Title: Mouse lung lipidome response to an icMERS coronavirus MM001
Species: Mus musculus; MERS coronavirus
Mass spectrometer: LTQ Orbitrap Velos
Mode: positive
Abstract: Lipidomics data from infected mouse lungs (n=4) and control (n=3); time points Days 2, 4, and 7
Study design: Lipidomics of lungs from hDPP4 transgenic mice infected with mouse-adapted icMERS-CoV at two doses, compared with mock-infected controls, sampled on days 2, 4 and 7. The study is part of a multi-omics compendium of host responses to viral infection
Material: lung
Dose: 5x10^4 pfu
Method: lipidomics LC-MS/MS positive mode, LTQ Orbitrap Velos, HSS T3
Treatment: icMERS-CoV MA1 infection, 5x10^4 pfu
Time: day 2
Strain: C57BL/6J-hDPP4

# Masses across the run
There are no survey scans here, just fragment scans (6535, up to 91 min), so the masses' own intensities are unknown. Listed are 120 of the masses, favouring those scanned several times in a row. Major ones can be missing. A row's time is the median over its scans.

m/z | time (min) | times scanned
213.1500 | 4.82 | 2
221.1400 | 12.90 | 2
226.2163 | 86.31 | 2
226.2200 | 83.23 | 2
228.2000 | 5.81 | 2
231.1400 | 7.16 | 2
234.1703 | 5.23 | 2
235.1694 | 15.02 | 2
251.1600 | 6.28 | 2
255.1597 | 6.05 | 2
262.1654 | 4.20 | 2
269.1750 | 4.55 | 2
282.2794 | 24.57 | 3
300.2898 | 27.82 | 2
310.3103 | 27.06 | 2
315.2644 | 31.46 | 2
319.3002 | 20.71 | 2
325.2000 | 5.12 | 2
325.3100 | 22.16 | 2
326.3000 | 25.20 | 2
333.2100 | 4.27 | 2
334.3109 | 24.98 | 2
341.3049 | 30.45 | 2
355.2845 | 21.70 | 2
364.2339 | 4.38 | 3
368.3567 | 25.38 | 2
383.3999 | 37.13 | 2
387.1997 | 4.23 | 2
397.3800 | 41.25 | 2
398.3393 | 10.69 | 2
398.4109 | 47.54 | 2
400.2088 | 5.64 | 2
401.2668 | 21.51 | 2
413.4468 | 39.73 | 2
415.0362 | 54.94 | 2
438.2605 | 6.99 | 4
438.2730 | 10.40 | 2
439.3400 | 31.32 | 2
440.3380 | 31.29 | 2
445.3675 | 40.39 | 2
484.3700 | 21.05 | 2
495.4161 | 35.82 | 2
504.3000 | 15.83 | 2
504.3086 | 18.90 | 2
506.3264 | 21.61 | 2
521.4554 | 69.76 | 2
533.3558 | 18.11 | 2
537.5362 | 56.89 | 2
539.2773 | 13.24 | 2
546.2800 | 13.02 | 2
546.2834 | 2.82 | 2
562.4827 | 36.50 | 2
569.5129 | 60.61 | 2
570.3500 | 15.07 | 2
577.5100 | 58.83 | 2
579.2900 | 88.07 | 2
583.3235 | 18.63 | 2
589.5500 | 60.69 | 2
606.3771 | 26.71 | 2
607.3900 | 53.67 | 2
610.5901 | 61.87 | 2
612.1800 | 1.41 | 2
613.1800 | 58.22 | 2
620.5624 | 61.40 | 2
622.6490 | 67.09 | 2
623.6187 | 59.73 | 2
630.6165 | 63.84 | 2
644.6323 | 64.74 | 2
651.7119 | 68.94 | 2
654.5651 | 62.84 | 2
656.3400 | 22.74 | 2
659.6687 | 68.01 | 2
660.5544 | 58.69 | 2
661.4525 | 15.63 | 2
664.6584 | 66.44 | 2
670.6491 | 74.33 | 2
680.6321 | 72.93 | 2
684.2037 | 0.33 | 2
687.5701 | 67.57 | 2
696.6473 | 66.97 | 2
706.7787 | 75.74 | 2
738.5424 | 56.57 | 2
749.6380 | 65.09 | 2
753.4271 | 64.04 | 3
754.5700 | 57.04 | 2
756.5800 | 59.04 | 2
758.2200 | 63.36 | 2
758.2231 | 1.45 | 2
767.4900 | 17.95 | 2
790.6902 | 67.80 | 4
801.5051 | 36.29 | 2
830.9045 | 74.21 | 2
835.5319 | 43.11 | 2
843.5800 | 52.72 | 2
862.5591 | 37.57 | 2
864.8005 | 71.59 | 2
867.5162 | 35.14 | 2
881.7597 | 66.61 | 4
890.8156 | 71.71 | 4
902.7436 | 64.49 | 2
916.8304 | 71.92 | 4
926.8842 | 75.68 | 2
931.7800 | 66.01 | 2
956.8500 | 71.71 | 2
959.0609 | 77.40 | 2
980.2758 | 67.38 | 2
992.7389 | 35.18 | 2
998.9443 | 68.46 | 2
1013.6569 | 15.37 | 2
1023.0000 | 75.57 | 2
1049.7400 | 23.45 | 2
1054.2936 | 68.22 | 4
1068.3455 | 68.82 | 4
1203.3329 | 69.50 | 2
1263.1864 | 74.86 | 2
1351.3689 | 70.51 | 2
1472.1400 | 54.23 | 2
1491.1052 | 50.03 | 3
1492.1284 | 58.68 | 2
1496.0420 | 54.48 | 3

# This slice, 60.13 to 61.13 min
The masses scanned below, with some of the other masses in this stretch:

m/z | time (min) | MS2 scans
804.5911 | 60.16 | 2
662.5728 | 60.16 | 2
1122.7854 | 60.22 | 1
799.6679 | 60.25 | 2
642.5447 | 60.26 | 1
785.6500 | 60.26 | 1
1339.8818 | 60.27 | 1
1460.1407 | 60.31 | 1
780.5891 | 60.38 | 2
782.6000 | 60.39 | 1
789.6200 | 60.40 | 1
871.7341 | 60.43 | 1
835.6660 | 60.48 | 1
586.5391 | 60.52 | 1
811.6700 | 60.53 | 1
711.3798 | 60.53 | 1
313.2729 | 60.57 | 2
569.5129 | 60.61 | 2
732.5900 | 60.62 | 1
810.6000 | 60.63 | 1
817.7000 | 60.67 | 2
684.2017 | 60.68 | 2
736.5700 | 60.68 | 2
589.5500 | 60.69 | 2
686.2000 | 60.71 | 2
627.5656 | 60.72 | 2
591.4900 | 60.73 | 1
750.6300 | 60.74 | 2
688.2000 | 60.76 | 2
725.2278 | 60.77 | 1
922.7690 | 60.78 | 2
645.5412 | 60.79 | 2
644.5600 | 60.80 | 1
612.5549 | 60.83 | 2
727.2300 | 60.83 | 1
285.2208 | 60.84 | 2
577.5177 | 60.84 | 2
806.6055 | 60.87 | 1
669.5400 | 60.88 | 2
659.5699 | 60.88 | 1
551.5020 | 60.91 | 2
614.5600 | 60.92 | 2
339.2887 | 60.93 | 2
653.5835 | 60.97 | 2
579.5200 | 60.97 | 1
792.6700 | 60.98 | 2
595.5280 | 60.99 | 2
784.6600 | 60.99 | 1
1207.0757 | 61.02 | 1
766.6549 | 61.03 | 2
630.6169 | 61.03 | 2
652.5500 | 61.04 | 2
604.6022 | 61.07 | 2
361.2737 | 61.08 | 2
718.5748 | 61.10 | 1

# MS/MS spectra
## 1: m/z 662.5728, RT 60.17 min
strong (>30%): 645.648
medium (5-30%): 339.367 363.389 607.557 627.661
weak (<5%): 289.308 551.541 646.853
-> Likely inorganic or metal-containing ion.

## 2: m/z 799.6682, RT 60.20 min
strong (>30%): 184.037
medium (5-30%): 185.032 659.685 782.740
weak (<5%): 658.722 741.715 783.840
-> Best ion formula, uncertain: C46H92N2O6P+. A better scan would help confirm this.
Peaks:
659.685 C44H87N2O+
185.032 C3H10N2O5P+
184.037 C4H11NO5P+

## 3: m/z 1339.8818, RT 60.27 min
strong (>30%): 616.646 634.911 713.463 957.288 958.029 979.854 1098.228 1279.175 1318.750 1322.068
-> Best ion formula, uncertain: C68H127N2O23+. Another ion of the same compound would help confirm this. Much of the strong signal is not assigned to this ion.

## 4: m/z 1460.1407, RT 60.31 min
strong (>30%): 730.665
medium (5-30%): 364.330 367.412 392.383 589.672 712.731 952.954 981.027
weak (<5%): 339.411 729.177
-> Best ion formula, uncertain: C82H161N2O14P2+. Another ion of the same compound would help confirm this. Much of the strong signal is not assigned to this ion.

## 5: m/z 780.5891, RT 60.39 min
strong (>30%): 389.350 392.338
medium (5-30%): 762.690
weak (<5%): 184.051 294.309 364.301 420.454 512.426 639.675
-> Best ion formula, uncertain: C45H83NO7P+.

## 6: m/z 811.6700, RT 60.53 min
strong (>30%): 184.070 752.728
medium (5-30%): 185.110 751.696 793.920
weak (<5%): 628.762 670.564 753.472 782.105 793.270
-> Best ion formula, uncertain: C47H92N2O6P+. Much of the strong signal is not assigned to this ion.

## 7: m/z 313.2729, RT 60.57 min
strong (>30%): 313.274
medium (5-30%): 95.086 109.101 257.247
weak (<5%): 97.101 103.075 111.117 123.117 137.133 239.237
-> Probably MG 16:0, C19H38O4, as [M+H-H2O]+.
Peaks:
313.274 precursor
257.247 C16H33O2+ (C3H4O lost)
239.237 C16H31O+ (C3H6O2 lost)
137.133 C10H17+
123.117 C9H15+
111.117 C8H15+
109.101 C8H13+
103.075 C5H11O2+
97.101 C7H13+
95.086 C7H11+

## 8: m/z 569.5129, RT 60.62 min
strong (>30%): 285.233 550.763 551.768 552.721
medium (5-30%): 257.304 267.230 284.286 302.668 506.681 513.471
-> Best ion formula, uncertain: C35H69O5+. Another ion of the same compound would help confirm this.

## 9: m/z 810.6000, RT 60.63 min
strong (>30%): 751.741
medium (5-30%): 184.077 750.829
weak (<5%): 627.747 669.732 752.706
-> Best ion formula, uncertain: C46H85NO8P+. Much of the strong signal is not assigned to this ion.

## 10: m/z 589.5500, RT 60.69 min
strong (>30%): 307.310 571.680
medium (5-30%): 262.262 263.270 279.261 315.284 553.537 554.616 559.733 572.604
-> The ion is C39H73O3+. A better scan would help confirm this. Much of the strong signal is not assigned to this ion.

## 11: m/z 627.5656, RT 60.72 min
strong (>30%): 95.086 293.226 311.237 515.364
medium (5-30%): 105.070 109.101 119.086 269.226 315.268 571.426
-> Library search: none. No formula scored well. By mass alone: 119.086 C9H11+, 109.101 C8H13+, 105.070 C8H9+, 95.086 C7H11+.

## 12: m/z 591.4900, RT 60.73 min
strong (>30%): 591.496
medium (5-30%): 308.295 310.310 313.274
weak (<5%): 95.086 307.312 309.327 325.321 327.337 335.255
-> Best ion formula, uncertain: C35H68NaO5+.

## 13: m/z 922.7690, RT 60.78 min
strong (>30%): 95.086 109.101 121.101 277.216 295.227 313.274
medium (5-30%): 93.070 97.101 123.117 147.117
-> Best ion formula, uncertain: C55H104NO9+.
Peaks:
313.274 C19H37O3+
295.227 C18H31O3+
277.216 C18H29O2+
147.117 C11H15+
123.117 C9H15+
121.101 C9H13+
109.101 C8H13+
97.101 C7H13+
95.086 C7H11+
93.070 C7H9+

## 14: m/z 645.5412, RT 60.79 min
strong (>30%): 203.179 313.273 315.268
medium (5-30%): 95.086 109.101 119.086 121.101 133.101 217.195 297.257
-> Likely formula C41H72O5 ([M+H]+, ion C41H73O5+). Class: Glycerolipids.
Peaks:
315.268 C22H35O+
313.273 C19H37O3+
297.257 C22H33+
217.195 C16H25+
203.179 C15H23+
133.101 C10H13+
121.101 C9H13+
119.086 C9H11+
109.101 C8H13+
95.086 C7H11+

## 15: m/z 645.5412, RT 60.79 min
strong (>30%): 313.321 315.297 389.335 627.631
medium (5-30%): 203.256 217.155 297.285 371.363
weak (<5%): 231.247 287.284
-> The ion is C41H73O5+. A better scan would help confirm this. Much of the strong signal is not assigned to this ion.

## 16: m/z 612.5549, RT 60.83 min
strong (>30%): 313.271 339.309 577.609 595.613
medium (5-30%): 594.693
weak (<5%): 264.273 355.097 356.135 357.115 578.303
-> The ion is C37H74NO5+. A better scan would help confirm this. Much of the strong signal is not assigned to this ion.

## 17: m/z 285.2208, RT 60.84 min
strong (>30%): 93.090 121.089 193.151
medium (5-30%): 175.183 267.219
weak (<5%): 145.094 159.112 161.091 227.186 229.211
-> The ion is C20H29O+. A better scan would help confirm this. Much of the strong signal is not assigned to this ion.

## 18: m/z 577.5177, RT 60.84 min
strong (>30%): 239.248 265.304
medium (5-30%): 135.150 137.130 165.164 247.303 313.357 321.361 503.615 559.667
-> The ion is C37H69O4+. A better scan would help confirm this.

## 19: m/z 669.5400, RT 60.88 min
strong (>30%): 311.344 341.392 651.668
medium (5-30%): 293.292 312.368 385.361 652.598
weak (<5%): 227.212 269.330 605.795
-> The ion is C43H73O5+. A better scan would help confirm this. Much of the strong signal is not assigned to this ion.

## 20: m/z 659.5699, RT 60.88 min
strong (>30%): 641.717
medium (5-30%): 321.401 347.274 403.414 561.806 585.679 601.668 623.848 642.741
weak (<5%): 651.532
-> Best ion formula, uncertain: C41H75N2O4+. Another ion of the same compound would help confirm this.

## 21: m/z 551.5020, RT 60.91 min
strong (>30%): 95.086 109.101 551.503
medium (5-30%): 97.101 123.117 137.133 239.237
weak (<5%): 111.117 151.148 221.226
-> The ion is C35H67O4+. Class: Glycerolipids.
Peaks:
551.503 precursor
239.237 C16H31O+
221.226 C16H29+
151.148 C11H19+
137.133 C10H17+
123.117 C9H15+
111.117 C8H15+
109.101 C8H13+
97.101 C7H13+
95.086 C7H11+

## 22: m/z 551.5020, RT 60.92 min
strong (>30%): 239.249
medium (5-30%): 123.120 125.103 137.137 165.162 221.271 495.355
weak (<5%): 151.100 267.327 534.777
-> The ion is C35H67O4+. A better scan would help confirm this.

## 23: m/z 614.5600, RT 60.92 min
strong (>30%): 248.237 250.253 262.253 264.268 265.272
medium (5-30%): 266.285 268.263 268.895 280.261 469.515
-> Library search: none. No formula scored well.

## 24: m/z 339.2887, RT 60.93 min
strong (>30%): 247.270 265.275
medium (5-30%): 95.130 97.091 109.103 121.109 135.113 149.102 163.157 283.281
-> The ion is C21H39O3+. A better scan would help confirm this.

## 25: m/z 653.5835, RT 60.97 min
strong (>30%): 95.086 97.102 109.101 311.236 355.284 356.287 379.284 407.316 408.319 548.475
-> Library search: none. No formula scored well. By mass alone: 109.101 C8H13+, 97.102 C7H13+, 95.086 C7H11+.

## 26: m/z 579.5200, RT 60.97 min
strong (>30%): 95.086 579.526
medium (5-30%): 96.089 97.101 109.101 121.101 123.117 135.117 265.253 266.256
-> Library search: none. No formula scored well. By mass alone: 135.117 C10H15+, 123.117 C9H15+, 121.101 C9H13+, 109.101 C8H13+, 97.101 C7H13+, 95.086 C7H11+.

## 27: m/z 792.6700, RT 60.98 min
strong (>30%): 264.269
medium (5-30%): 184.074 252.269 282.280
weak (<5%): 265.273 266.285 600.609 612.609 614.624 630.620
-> Probably HexCer 42:2;O2, C48H91NO8, as [M+H-H2O]+.
Peaks:
614.624 C42H80NO+
282.280 C18H36NO+
264.269 C18H34N+
252.269 C17H34N+

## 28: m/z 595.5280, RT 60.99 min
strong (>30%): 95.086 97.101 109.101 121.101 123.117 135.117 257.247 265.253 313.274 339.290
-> Likely formula C37H70O5 ([M+H]+, ion C37H71O5+). Class: Glycerolipids.
Peaks:
339.290 C21H39O3+
313.274 C19H37O3+
265.253 C18H33O+
257.247 C16H33O2+
135.117 C10H15+
123.117 C9H15+
121.101 C9H13+
109.101 C8H13+
97.101 C7H13+
95.086 C7H11+

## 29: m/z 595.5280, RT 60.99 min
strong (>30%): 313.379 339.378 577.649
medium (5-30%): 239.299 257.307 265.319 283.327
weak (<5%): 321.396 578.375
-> The ion is C37H71O5+. A better scan would help confirm this. Much of the strong signal is not assigned to this ion.

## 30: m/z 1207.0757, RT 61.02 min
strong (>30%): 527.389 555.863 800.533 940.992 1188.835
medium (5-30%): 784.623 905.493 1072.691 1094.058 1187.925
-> The ion is C74H144NO10+. Another ion of the same compound would help confirm this. Much of the strong signal is not assigned to this ion.

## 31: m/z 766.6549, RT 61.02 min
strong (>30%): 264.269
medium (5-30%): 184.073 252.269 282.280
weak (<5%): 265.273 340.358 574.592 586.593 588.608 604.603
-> Likely formula C46H89NO8 ([M+H-H2O]+, ion C46H88NO7+). Class: Sphingolipids.
Peaks:
588.608 C40H78NO+
282.280 C18H36NO+
264.269 C18H34N+
252.269 C17H34N+

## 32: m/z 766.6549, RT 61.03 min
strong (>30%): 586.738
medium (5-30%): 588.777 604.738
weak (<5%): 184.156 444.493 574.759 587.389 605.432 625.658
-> The ion is C46H88NO7+. A better scan would help confirm this. Much of the strong signal is not assigned to this ion.

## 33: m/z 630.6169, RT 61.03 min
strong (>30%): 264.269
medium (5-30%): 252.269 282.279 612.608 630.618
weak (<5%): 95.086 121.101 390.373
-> Cer 18:1;O2/24:1, C42H81NO3, [M+H-H2O]+; ceramide by its class-specific fragments. Double-bond positions are not determined.
Peaks:
630.618 precursor
612.608 C42H78NO+ (H2O lost)
282.279 C18H36NO+
264.269 C18H34N+
252.269 C17H34N+

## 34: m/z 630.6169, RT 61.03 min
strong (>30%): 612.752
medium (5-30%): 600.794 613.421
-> The ion is C42H80NO2+. A better scan would help confirm this. Much of the strong signal is not assigned to this ion.

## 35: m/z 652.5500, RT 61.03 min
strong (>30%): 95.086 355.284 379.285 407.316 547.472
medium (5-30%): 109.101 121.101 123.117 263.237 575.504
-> Best ion formula, uncertain: C39H74NO6+.
Peaks:
575.504 C37H67O4+ (C2H7NO2 lost)
547.472 C35H63O4+
407.316 C25H43O4+
379.285 C23H39O4+
355.284 C21H39O4+
263.237 C18H31O+
123.117 C9H15+
121.101 C9H13+
109.101 C8H13+
95.086 C7H11+

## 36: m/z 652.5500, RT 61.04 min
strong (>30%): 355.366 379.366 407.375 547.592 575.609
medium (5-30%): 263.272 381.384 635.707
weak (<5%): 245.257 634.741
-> The ion is C39H74NO6+. A better scan would help confirm this. Much of the strong signal is not assigned to this ion.

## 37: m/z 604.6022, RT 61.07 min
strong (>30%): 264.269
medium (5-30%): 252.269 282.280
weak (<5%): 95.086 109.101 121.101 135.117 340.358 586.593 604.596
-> The fragments point to ceramide: Cer 18:1;O2/22:0, C40H79NO3, [M+H-H2O]+. Double-bond positions are not determined.
Peaks:
282.280 C18H36NO+
264.269 C18H34N+
252.269 C17H34N+

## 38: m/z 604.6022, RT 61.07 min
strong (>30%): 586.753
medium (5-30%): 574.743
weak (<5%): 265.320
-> The ion is C40H78NO2+. A better scan would help confirm this. Much of the strong signal is not assigned to this ion.

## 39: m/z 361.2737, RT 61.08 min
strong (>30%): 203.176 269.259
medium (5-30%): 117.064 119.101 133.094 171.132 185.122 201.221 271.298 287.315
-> Best ion formula, uncertain: C23H37O3+. Much of the strong signal is not assigned to this ion.

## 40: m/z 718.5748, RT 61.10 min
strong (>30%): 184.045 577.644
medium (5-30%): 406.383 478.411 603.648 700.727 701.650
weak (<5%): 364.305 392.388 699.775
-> Best ion formula, uncertain: C40H81NO7P+.

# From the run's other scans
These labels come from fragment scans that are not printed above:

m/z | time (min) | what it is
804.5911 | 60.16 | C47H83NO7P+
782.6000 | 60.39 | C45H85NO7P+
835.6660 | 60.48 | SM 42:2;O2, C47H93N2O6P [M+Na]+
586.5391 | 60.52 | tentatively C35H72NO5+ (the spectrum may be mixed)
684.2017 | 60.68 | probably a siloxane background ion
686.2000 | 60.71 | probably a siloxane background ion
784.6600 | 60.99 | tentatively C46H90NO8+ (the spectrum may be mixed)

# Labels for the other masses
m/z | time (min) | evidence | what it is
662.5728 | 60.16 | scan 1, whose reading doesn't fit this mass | unlabelled
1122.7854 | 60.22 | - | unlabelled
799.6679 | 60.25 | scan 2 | tentatively C46H92N2O6P+
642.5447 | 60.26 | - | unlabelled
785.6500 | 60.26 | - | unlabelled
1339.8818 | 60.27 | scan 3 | tentatively C68H127N2O23+ (the spectrum may be mixed)
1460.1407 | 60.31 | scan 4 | tentatively C82H161N2O14P2+ (the spectrum may be mixed)
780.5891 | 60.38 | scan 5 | tentatively C45H83NO7P+
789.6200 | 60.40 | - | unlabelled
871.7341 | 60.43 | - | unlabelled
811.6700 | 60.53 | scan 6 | tentatively C47H92N2O6P+ (the spectrum may be mixed)
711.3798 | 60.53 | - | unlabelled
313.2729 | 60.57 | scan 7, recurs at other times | likely MG 16:0, C19H38O4 [M+H-H2O]+ (perhaps background, or a peak's tail)
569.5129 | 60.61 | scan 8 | tentatively C35H69O5+
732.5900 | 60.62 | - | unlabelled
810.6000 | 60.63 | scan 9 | tentatively C46H85NO8P+ (the spectrum may be mixed)
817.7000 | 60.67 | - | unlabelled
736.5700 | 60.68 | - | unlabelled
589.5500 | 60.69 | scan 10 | probably C39H73O3+ (the spectrum may be mixed)
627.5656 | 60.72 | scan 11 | unlabelled
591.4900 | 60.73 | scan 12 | tentatively C35H68NaO5+
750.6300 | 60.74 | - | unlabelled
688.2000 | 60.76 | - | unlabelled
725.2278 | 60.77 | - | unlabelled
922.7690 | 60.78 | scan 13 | tentatively C55H104NO9+
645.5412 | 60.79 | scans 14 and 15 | probably C41H72O5 [M+H]+
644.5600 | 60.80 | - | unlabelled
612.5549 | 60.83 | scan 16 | probably C37H74NO5+ (the spectrum may be mixed)
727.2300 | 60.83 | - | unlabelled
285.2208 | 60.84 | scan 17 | probably C20H29O+ (the spectrum may be mixed)
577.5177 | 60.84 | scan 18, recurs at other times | probably C37H69O4+ (perhaps background, or a peak's tail)
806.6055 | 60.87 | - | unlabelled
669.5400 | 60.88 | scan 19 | probably C43H73O5+ (the spectrum may be mixed)
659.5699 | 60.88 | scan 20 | tentatively C41H75N2O4+
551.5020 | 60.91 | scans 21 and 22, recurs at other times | C35H67O4+ (perhaps background, or a peak's tail)
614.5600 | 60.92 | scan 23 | unlabelled
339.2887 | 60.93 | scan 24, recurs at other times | probably C21H39O3+ (perhaps background, or a peak's tail)
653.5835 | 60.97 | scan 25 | unlabelled
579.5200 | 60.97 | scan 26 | unlabelled
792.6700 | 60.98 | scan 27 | likely HexCer 42:2;O2, C48H91NO8 [M+H-H2O]+
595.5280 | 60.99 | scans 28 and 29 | probably C37H70O5 [M+H]+
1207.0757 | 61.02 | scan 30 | probably C74H144NO10+ (the spectrum may be mixed)
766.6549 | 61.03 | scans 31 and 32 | probably C46H89NO8 [M+H-H2O]+
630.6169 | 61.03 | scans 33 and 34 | Cer 18:1;O2/24:1, C42H81NO3 [M+H-H2O]+
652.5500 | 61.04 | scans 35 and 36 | tentatively C39H74NO6+
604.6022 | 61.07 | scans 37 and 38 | Cer 18:1;O2/22:0, C40H79NO3 [M+H-H2O]+
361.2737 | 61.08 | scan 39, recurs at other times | tentatively C23H37O3+ (the spectrum may be mixed) (perhaps background, or a peak's tail)
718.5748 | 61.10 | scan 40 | tentatively C40H81NO7P+